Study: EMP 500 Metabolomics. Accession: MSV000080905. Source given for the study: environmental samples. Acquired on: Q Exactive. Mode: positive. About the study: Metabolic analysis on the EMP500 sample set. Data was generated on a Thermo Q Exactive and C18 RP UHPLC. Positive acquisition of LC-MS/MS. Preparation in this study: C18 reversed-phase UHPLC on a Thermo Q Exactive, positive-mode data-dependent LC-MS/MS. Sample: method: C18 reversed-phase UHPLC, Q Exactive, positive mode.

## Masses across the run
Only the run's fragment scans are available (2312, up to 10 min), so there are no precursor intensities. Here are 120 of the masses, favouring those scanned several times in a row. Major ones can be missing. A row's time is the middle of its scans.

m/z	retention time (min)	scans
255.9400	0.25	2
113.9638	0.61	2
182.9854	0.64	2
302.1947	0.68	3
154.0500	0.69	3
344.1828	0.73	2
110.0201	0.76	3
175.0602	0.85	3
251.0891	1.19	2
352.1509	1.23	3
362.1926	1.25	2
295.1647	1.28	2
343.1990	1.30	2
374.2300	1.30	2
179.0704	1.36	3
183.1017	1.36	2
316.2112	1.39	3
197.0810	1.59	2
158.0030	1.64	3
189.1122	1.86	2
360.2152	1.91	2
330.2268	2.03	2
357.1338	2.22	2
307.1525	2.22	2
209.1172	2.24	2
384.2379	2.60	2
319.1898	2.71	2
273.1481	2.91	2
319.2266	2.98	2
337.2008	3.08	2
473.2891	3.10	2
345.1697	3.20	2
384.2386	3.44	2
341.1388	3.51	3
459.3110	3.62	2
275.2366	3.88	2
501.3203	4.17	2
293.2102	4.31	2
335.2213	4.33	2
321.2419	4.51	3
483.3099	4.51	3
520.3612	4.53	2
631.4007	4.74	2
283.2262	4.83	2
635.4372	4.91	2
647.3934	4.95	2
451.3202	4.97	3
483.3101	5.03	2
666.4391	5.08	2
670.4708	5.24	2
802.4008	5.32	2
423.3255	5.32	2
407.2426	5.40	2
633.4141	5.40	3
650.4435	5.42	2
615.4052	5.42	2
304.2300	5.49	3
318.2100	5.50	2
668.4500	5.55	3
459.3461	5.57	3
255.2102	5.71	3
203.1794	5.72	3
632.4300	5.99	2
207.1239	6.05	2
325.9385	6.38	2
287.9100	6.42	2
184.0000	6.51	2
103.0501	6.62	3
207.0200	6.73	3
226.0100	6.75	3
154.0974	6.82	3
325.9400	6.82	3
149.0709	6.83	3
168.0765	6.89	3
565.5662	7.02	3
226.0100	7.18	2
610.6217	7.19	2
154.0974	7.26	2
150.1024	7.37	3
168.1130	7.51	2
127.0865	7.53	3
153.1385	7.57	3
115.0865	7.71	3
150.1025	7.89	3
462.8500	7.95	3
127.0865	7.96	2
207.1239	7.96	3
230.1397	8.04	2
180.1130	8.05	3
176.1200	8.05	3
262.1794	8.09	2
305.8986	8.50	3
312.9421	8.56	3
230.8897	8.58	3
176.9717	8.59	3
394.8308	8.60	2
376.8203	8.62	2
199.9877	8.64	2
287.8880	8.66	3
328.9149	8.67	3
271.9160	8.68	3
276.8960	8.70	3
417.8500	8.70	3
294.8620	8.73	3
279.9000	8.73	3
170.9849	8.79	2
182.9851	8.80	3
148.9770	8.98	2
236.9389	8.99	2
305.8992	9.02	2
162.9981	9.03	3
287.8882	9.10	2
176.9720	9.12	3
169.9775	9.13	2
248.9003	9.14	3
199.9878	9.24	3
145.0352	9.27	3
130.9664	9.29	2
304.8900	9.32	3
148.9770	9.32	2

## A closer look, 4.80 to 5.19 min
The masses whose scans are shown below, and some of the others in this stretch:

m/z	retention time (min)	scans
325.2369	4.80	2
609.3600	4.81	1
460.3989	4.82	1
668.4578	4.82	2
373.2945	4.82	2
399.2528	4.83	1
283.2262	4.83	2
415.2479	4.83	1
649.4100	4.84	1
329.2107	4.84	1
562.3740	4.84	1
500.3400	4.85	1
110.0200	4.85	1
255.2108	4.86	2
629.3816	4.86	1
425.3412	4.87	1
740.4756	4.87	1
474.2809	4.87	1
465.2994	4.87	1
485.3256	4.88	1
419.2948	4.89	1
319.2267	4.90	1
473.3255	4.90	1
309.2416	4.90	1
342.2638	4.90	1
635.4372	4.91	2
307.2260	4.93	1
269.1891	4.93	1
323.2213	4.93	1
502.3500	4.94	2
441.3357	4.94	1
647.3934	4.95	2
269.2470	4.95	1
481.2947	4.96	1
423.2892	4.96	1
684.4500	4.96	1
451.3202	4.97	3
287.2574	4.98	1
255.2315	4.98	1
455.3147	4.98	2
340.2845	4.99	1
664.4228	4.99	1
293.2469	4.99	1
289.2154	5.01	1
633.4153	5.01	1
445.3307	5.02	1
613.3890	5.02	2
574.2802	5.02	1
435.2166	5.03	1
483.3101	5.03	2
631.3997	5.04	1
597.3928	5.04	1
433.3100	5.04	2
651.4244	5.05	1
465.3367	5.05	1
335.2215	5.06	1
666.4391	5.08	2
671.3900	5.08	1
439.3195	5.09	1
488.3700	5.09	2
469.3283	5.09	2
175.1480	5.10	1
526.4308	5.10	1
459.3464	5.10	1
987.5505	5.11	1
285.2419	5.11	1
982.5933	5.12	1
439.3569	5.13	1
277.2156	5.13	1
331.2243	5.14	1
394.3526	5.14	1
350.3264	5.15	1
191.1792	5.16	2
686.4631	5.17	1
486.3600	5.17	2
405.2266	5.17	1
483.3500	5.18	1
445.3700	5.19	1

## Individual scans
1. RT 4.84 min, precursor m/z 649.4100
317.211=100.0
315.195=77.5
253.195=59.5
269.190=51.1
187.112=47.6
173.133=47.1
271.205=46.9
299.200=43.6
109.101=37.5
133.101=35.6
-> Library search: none. Candidate ion formulas, none certain: C40H57O7+, score 0.76. If right, neutral C40H56O7, [M+H]+. Assuming C40H57O7+: fragments: 317.211 C20H29O3+, 315.195 C20H27O3+, 299.200 C20H27O2+, 271.205 C19H27O+, 269.190 C19H25O+, 253.195 C19H25+, 187.112 C13H15O+, 173.133 C13H17+, 109.101 C8H13+.

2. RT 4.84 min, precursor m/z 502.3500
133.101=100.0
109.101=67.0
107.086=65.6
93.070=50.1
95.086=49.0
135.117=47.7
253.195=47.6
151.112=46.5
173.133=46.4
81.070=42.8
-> C30H48NO5+; most likely C30H44O5 as [M+NH4]+. No structure assigned. (p = 0.97).
Peak formulas, by exact mass: 81.070 C6H9+; 93.070 C7H9+; 95.086 C7H11+; 107.086 C8H11+; 109.101 C8H13+; 135.117 C10H15+; 151.112 C10H15O+; 173.133 C13H17+; 253.195 C19H25+

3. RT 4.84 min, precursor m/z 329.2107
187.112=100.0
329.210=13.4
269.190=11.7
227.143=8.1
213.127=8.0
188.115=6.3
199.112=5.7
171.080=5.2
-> The ion is C21H29O3+. (p = 1.00). Class: Prenol lipids.
Peak formulas, by exact mass: 171.080 C12H11O+; 187.112 C13H15O+; 199.112 C14H15O+; 213.127 C15H17O+; 227.143 C16H19O+; 269.190 C19H25O+; 329.210 precursor

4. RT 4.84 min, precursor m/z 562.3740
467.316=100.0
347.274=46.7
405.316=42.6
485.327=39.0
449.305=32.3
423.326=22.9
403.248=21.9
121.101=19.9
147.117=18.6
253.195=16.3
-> The ion is C32H52NO7+. (p = 0.98).
Peak formulas, by exact mass: 253.195 C19H25+; 403.248 C24H35O5+; 405.316 C29H41O+; 423.326 C29H43O2+; 449.305 C30H41O3+; 467.316 C30H43O4+; 485.327 C30H45O5+

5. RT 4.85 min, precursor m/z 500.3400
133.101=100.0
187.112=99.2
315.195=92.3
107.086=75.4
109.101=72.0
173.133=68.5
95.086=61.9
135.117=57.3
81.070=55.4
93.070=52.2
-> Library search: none. Formula: undetermined. Low-mass fragments fit 173.133 C13H17+, 135.117 C10H15+, 109.101 C8H13+, 107.086 C8H11+, 95.086 C7H11+, 93.070 C7H9+, 81.070 C6H9+.

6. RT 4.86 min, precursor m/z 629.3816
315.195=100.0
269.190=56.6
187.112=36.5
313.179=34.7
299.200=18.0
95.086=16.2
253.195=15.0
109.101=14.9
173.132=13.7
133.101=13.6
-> Ion formula probably C40H53O6+. (p = 0.81).
Peak formulas, by exact mass: 95.086 C7H11+; 109.101 C8H13+; 173.132 C13H17+; 187.112 C13H15O+; 253.195 C19H25+; 269.190 C19H25O+; 299.200 C20H27O2+; 313.179 C20H25O3+; 315.195 C20H27O3+

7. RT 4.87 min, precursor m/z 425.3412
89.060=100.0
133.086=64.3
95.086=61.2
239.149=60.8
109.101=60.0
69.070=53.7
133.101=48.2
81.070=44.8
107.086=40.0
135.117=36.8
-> The ion is C29H45O2+. (p = 0.95).
Peak formulas, by exact mass: 69.070 C5H9+; 81.070 C6H9+; 95.086 C7H11+; 107.086 C8H11+; 109.101 C8H13+; 135.117 C10H15+
Candidates for C29H44O2 [M+H]+, with the chance of each: CC(C)C(C)C=CC(C)C1CCC2C3=CC=C4CC(OC=O)CCC4(C)C3CCC21C: 7%; CC(=O)OC1CCCC2=CC=C3C4CCC(C(C)CCC=C(C)C)C4(C)CCC3C21C: 4%; C=C1CCC(OC(C)=O)CC1=CC=C1CCCC2(C)C1CCC2C(C)C=CCC(C)C: 4%; none of these: 85%

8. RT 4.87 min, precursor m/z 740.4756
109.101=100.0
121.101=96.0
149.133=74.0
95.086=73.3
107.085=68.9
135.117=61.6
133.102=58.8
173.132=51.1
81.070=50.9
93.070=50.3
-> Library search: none. Candidate ion formulas, none certain: C43H66NO9+, score 0.10; C40H70NO9S+, score 0.10; C36H70NO14+, score 0.10. Low-mass fragments fit 173.132 C13H17+, 149.133 C11H17+, 135.117 C10H15+, 109.101 C8H13+, 107.085 C8H11+, 95.086 C7H11+, 93.070 C7H9+, 81.070 C6H9+.

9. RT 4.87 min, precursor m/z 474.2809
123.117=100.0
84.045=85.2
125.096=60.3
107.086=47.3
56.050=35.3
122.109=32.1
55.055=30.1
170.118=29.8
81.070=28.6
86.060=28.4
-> C22H40N3O8+; most likely C22H36N2O8 as [M+NH4]+. No structure assigned. This ion alone may not settle the call. (p = 0.82).
Peak formulas, by exact mass: 55.055 C4H7+; 56.050 C3H6N+; 81.070 C6H9+; 84.045 C4H6NO+; 86.060 C4H8NO+; 107.086 C8H11+; 123.117 C9H15+; 125.096 C8H13O+; 170.118 C9H16NO2+

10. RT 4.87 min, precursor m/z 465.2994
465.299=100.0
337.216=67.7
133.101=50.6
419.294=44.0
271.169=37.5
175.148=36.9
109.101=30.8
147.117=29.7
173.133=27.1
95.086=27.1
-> The ion is C30H41O4+. (p = 0.94).
Peak formulas, by exact mass: 95.086 C7H11+; 109.101 C8H13+; 173.133 C13H17+; 175.148 C13H19+; 271.169 C18H23O2+; 337.216 C23H29O2+; 419.294 C29H39O2+; 465.299 precursor

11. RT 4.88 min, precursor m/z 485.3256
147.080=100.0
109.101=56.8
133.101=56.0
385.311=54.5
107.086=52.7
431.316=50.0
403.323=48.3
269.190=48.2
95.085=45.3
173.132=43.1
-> The ion is C30H45O5+. (p = 0.97).
Peak formulas, by exact mass: 95.085 C7H11+; 107.086 C8H11+; 109.101 C8H13+; 147.080 C10H11O+; 173.132 C13H17+; 269.190 C19H25O+; 385.311 C26H41O2+; 403.323 C26H43O3+; 431.316 C27H43O4+

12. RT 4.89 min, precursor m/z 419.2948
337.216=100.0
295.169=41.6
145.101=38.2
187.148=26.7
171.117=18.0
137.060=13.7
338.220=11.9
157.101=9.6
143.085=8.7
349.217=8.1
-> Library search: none. Candidate ion formulas, none certain: C29H39O2+, score 0.75. Assuming C29H39O2+: peaks explained: 349.217 C24H29O2+, 337.216 C23H29O2+, 295.169 C20H23O2+, 187.148 C14H19+, 171.117 C13H15+, 157.101 C12H13+, 143.085 C11H11+, 137.060 C8H9O2+.

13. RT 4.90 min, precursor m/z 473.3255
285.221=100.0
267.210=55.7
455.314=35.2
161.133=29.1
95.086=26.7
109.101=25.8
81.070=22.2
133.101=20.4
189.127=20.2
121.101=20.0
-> The ion is C29H45O5+. (p = 0.97).
Peak formulas, by exact mass: 81.070 C6H9+; 95.086 C7H11+; 109.101 C8H13+; 161.133 C12H17+; 189.127 C13H17O+; 267.210 C20H27+; 285.221 C20H29O+; 455.314 C29H43O4+

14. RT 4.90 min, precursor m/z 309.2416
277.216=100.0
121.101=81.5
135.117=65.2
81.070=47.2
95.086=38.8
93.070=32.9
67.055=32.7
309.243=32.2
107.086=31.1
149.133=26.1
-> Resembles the [M+H-H2O]+ spectrum of FA 18:1;O methyl ester (m/z 295.2632); the precursor differs by +O -H2. Ion formula C19H33O3+. Likely change: CH2 oxidized to a carbonyl. Treat the relationship as a lead only.
Peak formulas, by exact mass: 67.055 C5H7+; 81.070 C6H9+; 93.070 C7H9+; 95.086 C7H11+; 107.086 C8H11+; 135.117 C10H15+; 149.133 C11H17+; 277.216 C18H29O2+; 309.243 precursor

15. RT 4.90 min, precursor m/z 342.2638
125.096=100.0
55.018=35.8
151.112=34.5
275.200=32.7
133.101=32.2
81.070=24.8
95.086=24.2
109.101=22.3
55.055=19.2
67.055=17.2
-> The ion is C19H36NO4+. (p = 1.00).
Peak formulas, by exact mass: 55.018 C3H3O+; 55.055 C4H7+; 67.055 C5H7+; 81.070 C6H9+; 95.086 C7H11+; 109.101 C8H13+; 125.096 C8H13O+; 151.112 C10H15O+; 275.200 C18H27O2+

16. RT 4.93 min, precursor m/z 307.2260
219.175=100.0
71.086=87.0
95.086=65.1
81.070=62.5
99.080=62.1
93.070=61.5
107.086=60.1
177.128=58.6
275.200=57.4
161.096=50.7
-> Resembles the [M+H-H2O]+ spectrum of FA 18:3;O2 (m/z 293.2111); the precursor differs by +CH2. That gives C19H31O3+. Treat the relationship as a lead only.
Peak formulas, by exact mass: 81.070 C6H9+; 93.070 C7H9+; 95.086 C7H11+; 99.080 C6H11O+; 107.086 C8H11+; 177.128 C12H17O+; 275.200 C18H27O2+

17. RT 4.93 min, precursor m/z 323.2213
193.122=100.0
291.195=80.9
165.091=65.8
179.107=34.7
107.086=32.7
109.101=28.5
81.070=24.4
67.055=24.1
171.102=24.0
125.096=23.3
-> C19H31O4+; most likely C19H30O4 as [M+H]+. No structure assigned. (p = 0.94).
Peak formulas, by exact mass: 67.055 C5H7+; 81.070 C6H9+; 107.086 C8H11+; 109.101 C8H13+; 125.096 C8H13O+; 165.091 C10H13O2+; 171.102 C9H15O3+; 179.107 C11H15O2+; 193.122 C12H17O2+; 291.195 C18H27O3+

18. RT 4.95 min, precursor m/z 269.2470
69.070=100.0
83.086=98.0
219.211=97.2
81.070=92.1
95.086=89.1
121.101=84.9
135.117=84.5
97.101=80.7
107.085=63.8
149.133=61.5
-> The ion is C17H33O2+. (p = 1.00). Class: Fatty Acyls.
Peak formulas, by exact mass: 69.070 C5H9+; 81.070 C6H9+; 83.086 C6H11+; 95.086 C7H11+; 97.101 C7H13+; 107.085 C8H11+; 135.117 C10H15+; 219.211 C16H27+
Candidates for C17H34O3 [M+H-H2O]+, with the chance of each: methyl 7-hydroxyhexadecanoate, CCCCCCCCCC(O)CCCCCC(=O)OC: 7%; methyl 10-hydroxyhexadecanoate, CCCCCCC(O)CCCCCCCCC(=O)OC: 7%; methyl 8-hydroxyhexadecanoate, CCCCCCCCC(O)CCCCCCC(=O)OC: 6%; methyl 6-hydroxyhexadecanoate, CCCCCCCCCCC(O)CCCCC(=O)OC: 5%; methyl 9-hydroxyhexadecanoate, CCCCCCCC(O)CCCCCCCC(=O)OC: 3%; none of these: 72%

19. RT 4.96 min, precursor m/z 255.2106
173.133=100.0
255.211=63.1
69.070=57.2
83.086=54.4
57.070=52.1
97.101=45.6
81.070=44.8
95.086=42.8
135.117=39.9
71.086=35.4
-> The ion is C19H27+. (p = 1.00).
Peak formulas, by exact mass: 57.070 C4H9+; 69.070 C5H9+; 71.086 C5H11+; 81.070 C6H9+; 83.086 C6H11+; 95.086 C7H11+; 97.101 C7H13+; 135.117 C10H15+; 173.133 C13H17+; 255.211 precursor

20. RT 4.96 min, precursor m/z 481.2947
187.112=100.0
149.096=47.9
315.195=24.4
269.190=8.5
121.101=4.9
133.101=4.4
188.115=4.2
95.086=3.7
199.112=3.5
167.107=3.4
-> Ion formula probably C28H42NaO5+. This ion alone may not settle the call. (p = 0.68).
Peak formulas, by exact mass: 149.096 C10H13O+; 187.112 C13H15O+; 269.190 C19H25O+; 315.195 C20H27O3+

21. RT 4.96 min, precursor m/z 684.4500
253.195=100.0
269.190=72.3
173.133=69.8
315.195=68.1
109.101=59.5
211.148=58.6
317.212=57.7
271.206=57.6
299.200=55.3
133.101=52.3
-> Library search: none. Candidate ion formulas, none certain: C40H62NO8+, score 0.09. Low-mass fragments fit 173.133 C13H17+, 109.101 C8H13+.

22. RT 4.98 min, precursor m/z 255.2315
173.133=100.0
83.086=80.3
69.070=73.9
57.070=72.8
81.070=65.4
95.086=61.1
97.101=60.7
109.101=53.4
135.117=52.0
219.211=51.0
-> The ion is C16H31O2+. (p = 1.00). Class: Fatty Acyls.
Peak formulas, by exact mass: 57.070 C4H9+; 69.070 C5H9+; 81.070 C6H9+; 83.086 C6H11+; 95.086 C7H11+; 97.101 C7H13+; 109.101 C8H13+; 135.117 C10H15+; 219.211 C16H27+

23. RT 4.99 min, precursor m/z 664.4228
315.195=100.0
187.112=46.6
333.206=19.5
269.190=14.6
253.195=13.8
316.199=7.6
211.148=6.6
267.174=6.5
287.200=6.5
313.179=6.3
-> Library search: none. Candidate ion formulas, none certain: C40H58NO7+, score 0.09.

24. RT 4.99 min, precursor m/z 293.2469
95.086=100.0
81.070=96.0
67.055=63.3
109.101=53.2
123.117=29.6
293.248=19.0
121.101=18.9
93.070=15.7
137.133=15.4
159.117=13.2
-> A weak lead: FA 18:3 methyl ester, C19H32O2, [M+H]+. (p = 0.59).
Peak formulas, by exact mass: 67.055 C5H7+; 81.070 C6H9+; 93.070 C7H9+; 95.086 C7H11+; 109.101 C8H13+; 123.117 C9H15+; 137.133 C10H17+; 293.248 precursor

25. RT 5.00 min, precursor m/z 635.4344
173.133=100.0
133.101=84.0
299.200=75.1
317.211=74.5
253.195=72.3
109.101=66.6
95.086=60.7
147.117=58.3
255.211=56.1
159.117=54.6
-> Ion formula probably C40H59O6+. (p = 0.74).
Peak formulas, by exact mass: 95.086 C7H11+; 109.101 C8H13+; 173.133 C13H17+; 253.195 C19H25+; 255.211 C19H27+; 299.200 C20H27O2+; 317.211 C20H29O3+

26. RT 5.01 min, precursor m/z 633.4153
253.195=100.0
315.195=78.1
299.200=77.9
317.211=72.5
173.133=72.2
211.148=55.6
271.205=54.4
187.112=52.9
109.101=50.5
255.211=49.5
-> Ion formula probably C40H57O6+. (p = 0.81).
Peak formulas, by exact mass: 109.101 C8H13+; 173.133 C13H17+; 187.112 C13H15O+; 211.148 C16H19+; 253.195 C19H25+; 255.211 C19H27+; 271.205 C19H27O+; 299.200 C20H27O2+; 315.195 C20H27O3+; 317.211 C20H29O3+

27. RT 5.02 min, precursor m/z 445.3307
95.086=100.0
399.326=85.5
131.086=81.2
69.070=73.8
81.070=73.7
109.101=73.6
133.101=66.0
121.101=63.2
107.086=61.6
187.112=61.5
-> Level 3: related to the [M+H-H2O]+ ion of cholestan-6-oxo-3,5-diol (LMST01010126), CC(C)CCCC(C)C1CCC2C3CC(=O)C4(O)CC(O)CCC4(C)C3CCC12C, with +CO2 (+43.9898 Da). That gives C28H45O4+. The scaffold is a hypothesis.
Peak formulas, by exact mass: 69.070 C5H9+; 81.070 C6H9+; 95.086 C7H11+; 107.086 C8H11+; 109.101 C8H13+

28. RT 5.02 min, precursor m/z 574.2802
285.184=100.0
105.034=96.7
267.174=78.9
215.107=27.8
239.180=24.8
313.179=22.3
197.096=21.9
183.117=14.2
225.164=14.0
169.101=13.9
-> C34H40NO7+; most likely C34H36O7 as [M+NH4]+. No structure assigned. (p = 0.99). Class: Prenol lipids.
Peak formulas, by exact mass: 105.034 C7H5O+; 169.101 C13H13+; 183.117 C14H15+; 197.096 C14H13O+; 215.107 C14H15O2+; 225.164 C17H21+; 239.180 C18H23+; 267.174 C19H23O+; 285.184 C19H25O2+; 313.179 C20H25O3+
Candidates for C34H36O7 [M+NH4]+, with the chance of each: Scabronine C, CC(C)C1=C2C3CC(OC(=O)c4ccccc4)C(COC(=O)c4ccccc4)=CC(=O)C3(C)CCC2(C(=O)O)CC1: 21%; C=C1C2CCC3C4(C)CCCC(C)(C(=O)O)C4C(OC(=O)c4ccccc4)C(=O)C3(C2)C1OC(=O)c1ccccc1 (in silico): 3%; none of these: 76%

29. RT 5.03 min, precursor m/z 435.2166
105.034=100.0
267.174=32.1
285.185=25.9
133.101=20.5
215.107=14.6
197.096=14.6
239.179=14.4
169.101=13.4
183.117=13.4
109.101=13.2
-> Ion formula probably C27H31O5+. (p = 0.70).
Peak formulas, by exact mass: 105.034 C7H5O+; 109.101 C8H13+; 169.101 C13H13+; 183.117 C14H15+; 197.096 C14H13O+; 215.107 C14H15O2+; 239.179 C18H23+; 267.174 C19H23O+; 285.185 C19H25O2+

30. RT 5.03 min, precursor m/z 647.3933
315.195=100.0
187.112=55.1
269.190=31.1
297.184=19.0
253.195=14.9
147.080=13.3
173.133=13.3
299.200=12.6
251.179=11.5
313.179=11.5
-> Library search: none. Candidate ion formulas, none certain: C40H55O7+, score 0.73. If right, neutral C40H54O7, [M+H]+. Assuming C40H55O7+: fragment formulas: 315.195 C20H27O3+, 313.179 C20H25O3+, 299.200 C20H27O2+, 297.184 C20H25O2+, 269.190 C19H25O+, 253.195 C19H25+, 251.179 C19H23+, 187.112 C13H15O+, 173.133 C13H17+, 147.080 C10H11O+.

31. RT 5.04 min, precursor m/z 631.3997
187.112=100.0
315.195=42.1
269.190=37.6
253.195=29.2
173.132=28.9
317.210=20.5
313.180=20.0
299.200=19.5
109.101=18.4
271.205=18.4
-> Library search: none. Candidate ion formulas, none certain: C40H55O6+, score 0.66. If right, neutral C40H54O6, [M+H]+. Assuming C40H55O6+: fragment formulas: 317.210 C20H29O3+, 315.195 C20H27O3+, 313.180 C20H25O3+, 299.200 C20H27O2+, 271.205 C19H27O+, 269.190 C19H25O+, 253.195 C19H25+, 187.112 C13H15O+, 173.132 C13H17+, 109.101 C8H13+.

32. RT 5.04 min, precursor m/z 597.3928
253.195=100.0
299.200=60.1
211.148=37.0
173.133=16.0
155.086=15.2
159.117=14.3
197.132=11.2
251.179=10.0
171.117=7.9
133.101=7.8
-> The ion is C40H53O4+. (p = 0.90). Class: Prenol lipids. This scan alone may not settle the call.
Peak formulas, by exact mass: 155.086 C12H11+; 171.117 C13H15+; 173.133 C13H17+; 197.132 C15H17+; 211.148 C16H19+; 251.179 C19H23+; 253.195 C19H25+; 299.200 C20H27O2+

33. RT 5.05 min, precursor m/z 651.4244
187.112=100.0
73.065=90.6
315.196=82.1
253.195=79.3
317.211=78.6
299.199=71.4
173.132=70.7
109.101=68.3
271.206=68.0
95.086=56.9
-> Ion formula probably C40H59O7+. This ion alone may not settle the call. (p = 0.73).
Peak formulas, by exact mass: 73.065 C4H9O+; 95.086 C7H11+; 109.101 C8H13+; 173.132 C13H17+; 187.112 C13H15O+; 253.195 C19H25+; 271.206 C19H27O+; 299.199 C20H27O2+; 315.196 C20H27O3+; 317.211 C20H29O3+

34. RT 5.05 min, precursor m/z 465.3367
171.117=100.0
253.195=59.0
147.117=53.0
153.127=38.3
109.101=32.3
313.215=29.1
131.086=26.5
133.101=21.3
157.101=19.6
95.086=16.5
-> The ion is C31H45O3+. (p = 0.93). Class: Prenol lipids. This scan alone may not settle the call.
Peak formulas, by exact mass: 95.086 C7H11+; 109.101 C8H13+; 153.127 C10H17O+; 157.101 C12H13+; 171.117 C13H15+; 253.195 C19H25+; 313.215 C21H29O2+

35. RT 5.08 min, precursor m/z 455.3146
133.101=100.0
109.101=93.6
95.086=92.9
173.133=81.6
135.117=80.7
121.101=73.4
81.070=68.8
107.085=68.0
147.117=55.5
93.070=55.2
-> The ion is C29H43O4+. (p = 1.00).
Peak formulas, by exact mass: 81.070 C6H9+; 93.070 C7H9+; 95.086 C7H11+; 107.085 C8H11+; 109.101 C8H13+; 135.117 C10H15+; 173.133 C13H17+

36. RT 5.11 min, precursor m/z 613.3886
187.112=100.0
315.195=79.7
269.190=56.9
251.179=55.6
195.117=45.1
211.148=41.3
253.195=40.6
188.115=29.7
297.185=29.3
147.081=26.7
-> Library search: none. Candidate ion formulas, none certain: C40H53O5+, score 0.66. If right, neutral C40H52O5, [M+H]+. Assuming C40H53O5+: fragments: 315.195 C20H27O3+, 297.185 C20H25O2+, 269.190 C19H25O+, 253.195 C19H25+, 251.179 C19H23+, 211.148 C16H19+, 195.117 C15H15+, 187.112 C13H15O+, 147.081 C10H11O+.

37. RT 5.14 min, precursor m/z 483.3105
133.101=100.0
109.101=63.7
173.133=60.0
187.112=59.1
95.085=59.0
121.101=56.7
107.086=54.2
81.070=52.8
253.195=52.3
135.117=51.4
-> Ion formula probably C28H44NaO5+. This ion alone may not settle the call. (p = 0.74).
Peak formulas, by exact mass: 81.070 C6H9+; 95.085 C7H11+; 107.086 C8H11+; 109.101 C8H13+; 135.117 C10H15+; 173.133 C13H17+; 187.112 C13H15O+; 253.195 C19H25+

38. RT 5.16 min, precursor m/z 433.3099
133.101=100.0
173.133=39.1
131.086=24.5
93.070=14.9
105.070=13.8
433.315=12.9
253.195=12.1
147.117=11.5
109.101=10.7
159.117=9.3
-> The ion is C30H41O2+. (p = 1.00).
Peak formulas, by exact mass: 93.070 C7H9+; 105.070 C8H9+; 109.101 C8H13+; 173.133 C13H17+; 253.195 C19H25+; 433.315 precursor

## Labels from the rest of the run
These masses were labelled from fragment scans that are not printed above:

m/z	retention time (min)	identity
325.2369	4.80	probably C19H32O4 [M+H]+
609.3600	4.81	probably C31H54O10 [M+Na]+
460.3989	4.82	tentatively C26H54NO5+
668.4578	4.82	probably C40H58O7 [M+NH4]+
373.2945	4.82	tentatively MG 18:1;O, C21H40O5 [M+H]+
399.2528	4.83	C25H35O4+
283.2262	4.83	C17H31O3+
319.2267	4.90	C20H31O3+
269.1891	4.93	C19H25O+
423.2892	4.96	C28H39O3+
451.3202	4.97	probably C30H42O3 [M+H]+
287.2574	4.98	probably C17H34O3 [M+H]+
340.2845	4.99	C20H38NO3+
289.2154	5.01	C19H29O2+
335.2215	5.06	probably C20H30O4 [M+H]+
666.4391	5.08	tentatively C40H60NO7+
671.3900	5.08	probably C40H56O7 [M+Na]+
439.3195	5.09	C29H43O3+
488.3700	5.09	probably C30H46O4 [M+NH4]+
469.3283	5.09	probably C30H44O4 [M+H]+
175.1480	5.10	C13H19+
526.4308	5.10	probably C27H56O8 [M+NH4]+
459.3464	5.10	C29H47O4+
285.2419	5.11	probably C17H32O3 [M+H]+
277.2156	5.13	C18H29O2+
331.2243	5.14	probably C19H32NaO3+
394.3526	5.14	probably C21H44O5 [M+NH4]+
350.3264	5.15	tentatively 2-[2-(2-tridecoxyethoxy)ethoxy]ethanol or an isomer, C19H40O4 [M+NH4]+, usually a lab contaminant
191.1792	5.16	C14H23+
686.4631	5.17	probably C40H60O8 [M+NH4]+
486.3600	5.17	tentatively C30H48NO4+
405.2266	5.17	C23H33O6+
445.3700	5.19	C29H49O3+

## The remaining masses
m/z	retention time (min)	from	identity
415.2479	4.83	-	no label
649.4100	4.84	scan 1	no label
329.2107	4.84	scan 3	C21H29O3+
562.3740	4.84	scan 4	C32H52NO7+
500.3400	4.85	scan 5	no label
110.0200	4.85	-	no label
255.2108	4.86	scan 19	C19H27+
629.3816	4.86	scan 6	tentatively C40H53O6+
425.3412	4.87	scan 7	C29H45O2+
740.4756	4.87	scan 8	no label
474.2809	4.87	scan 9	probably C22H36N2O8 [M+NH4]+
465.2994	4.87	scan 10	C30H41O4+
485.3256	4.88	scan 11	C30H45O5+
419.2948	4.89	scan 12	no label
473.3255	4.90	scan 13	C29H45O5+
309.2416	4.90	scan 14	C19H33O3+
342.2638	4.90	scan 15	C19H36NO4+
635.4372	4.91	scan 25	tentatively C40H59O6+
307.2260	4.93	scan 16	C19H31O3+
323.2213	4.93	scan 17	probably C19H30O4 [M+H]+
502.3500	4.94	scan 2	probably C30H44O5 [M+NH4]+
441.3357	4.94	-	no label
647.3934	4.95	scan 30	no label
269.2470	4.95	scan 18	C17H33O2+
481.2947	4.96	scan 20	tentatively C28H42NaO5+
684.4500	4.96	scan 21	no label
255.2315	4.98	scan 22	C16H31O2+
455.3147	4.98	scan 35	C29H43O4+
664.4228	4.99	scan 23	no label
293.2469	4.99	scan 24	tentatively FA 18:3 methyl ester, C19H32O2 [M+H]+
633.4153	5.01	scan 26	tentatively C40H57O6+
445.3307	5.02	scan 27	C28H45O4+
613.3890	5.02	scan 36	no label
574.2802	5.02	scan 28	probably C34H36O7 [M+NH4]+
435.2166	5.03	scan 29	tentatively C27H31O5+
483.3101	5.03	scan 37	tentatively C28H44NaO5+
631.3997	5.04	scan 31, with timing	probably [M+H-H2O]+ of the molecule that gives 671.3900 (C40H56O7)
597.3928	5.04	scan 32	probably C40H53O4+
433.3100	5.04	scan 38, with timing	probably [M+H-H2O]+ of the molecule that gives 451.3202 (C30H42O3)
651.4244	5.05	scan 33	tentatively C40H59O7+
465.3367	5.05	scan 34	probably C31H45O3+
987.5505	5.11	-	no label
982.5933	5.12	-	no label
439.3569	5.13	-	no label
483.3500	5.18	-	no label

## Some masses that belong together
- At 4.97 min, 2 masses probably come from one molecule, C30H42O3: 451.3202 [M+H]+ and 433.3100 [M+H-H2O]+.
- At 5.08 min, 2 masses probably come from one molecule, C40H56O7: 671.3900 [M+Na]+ and 631.3997 [M+H-H2O]+.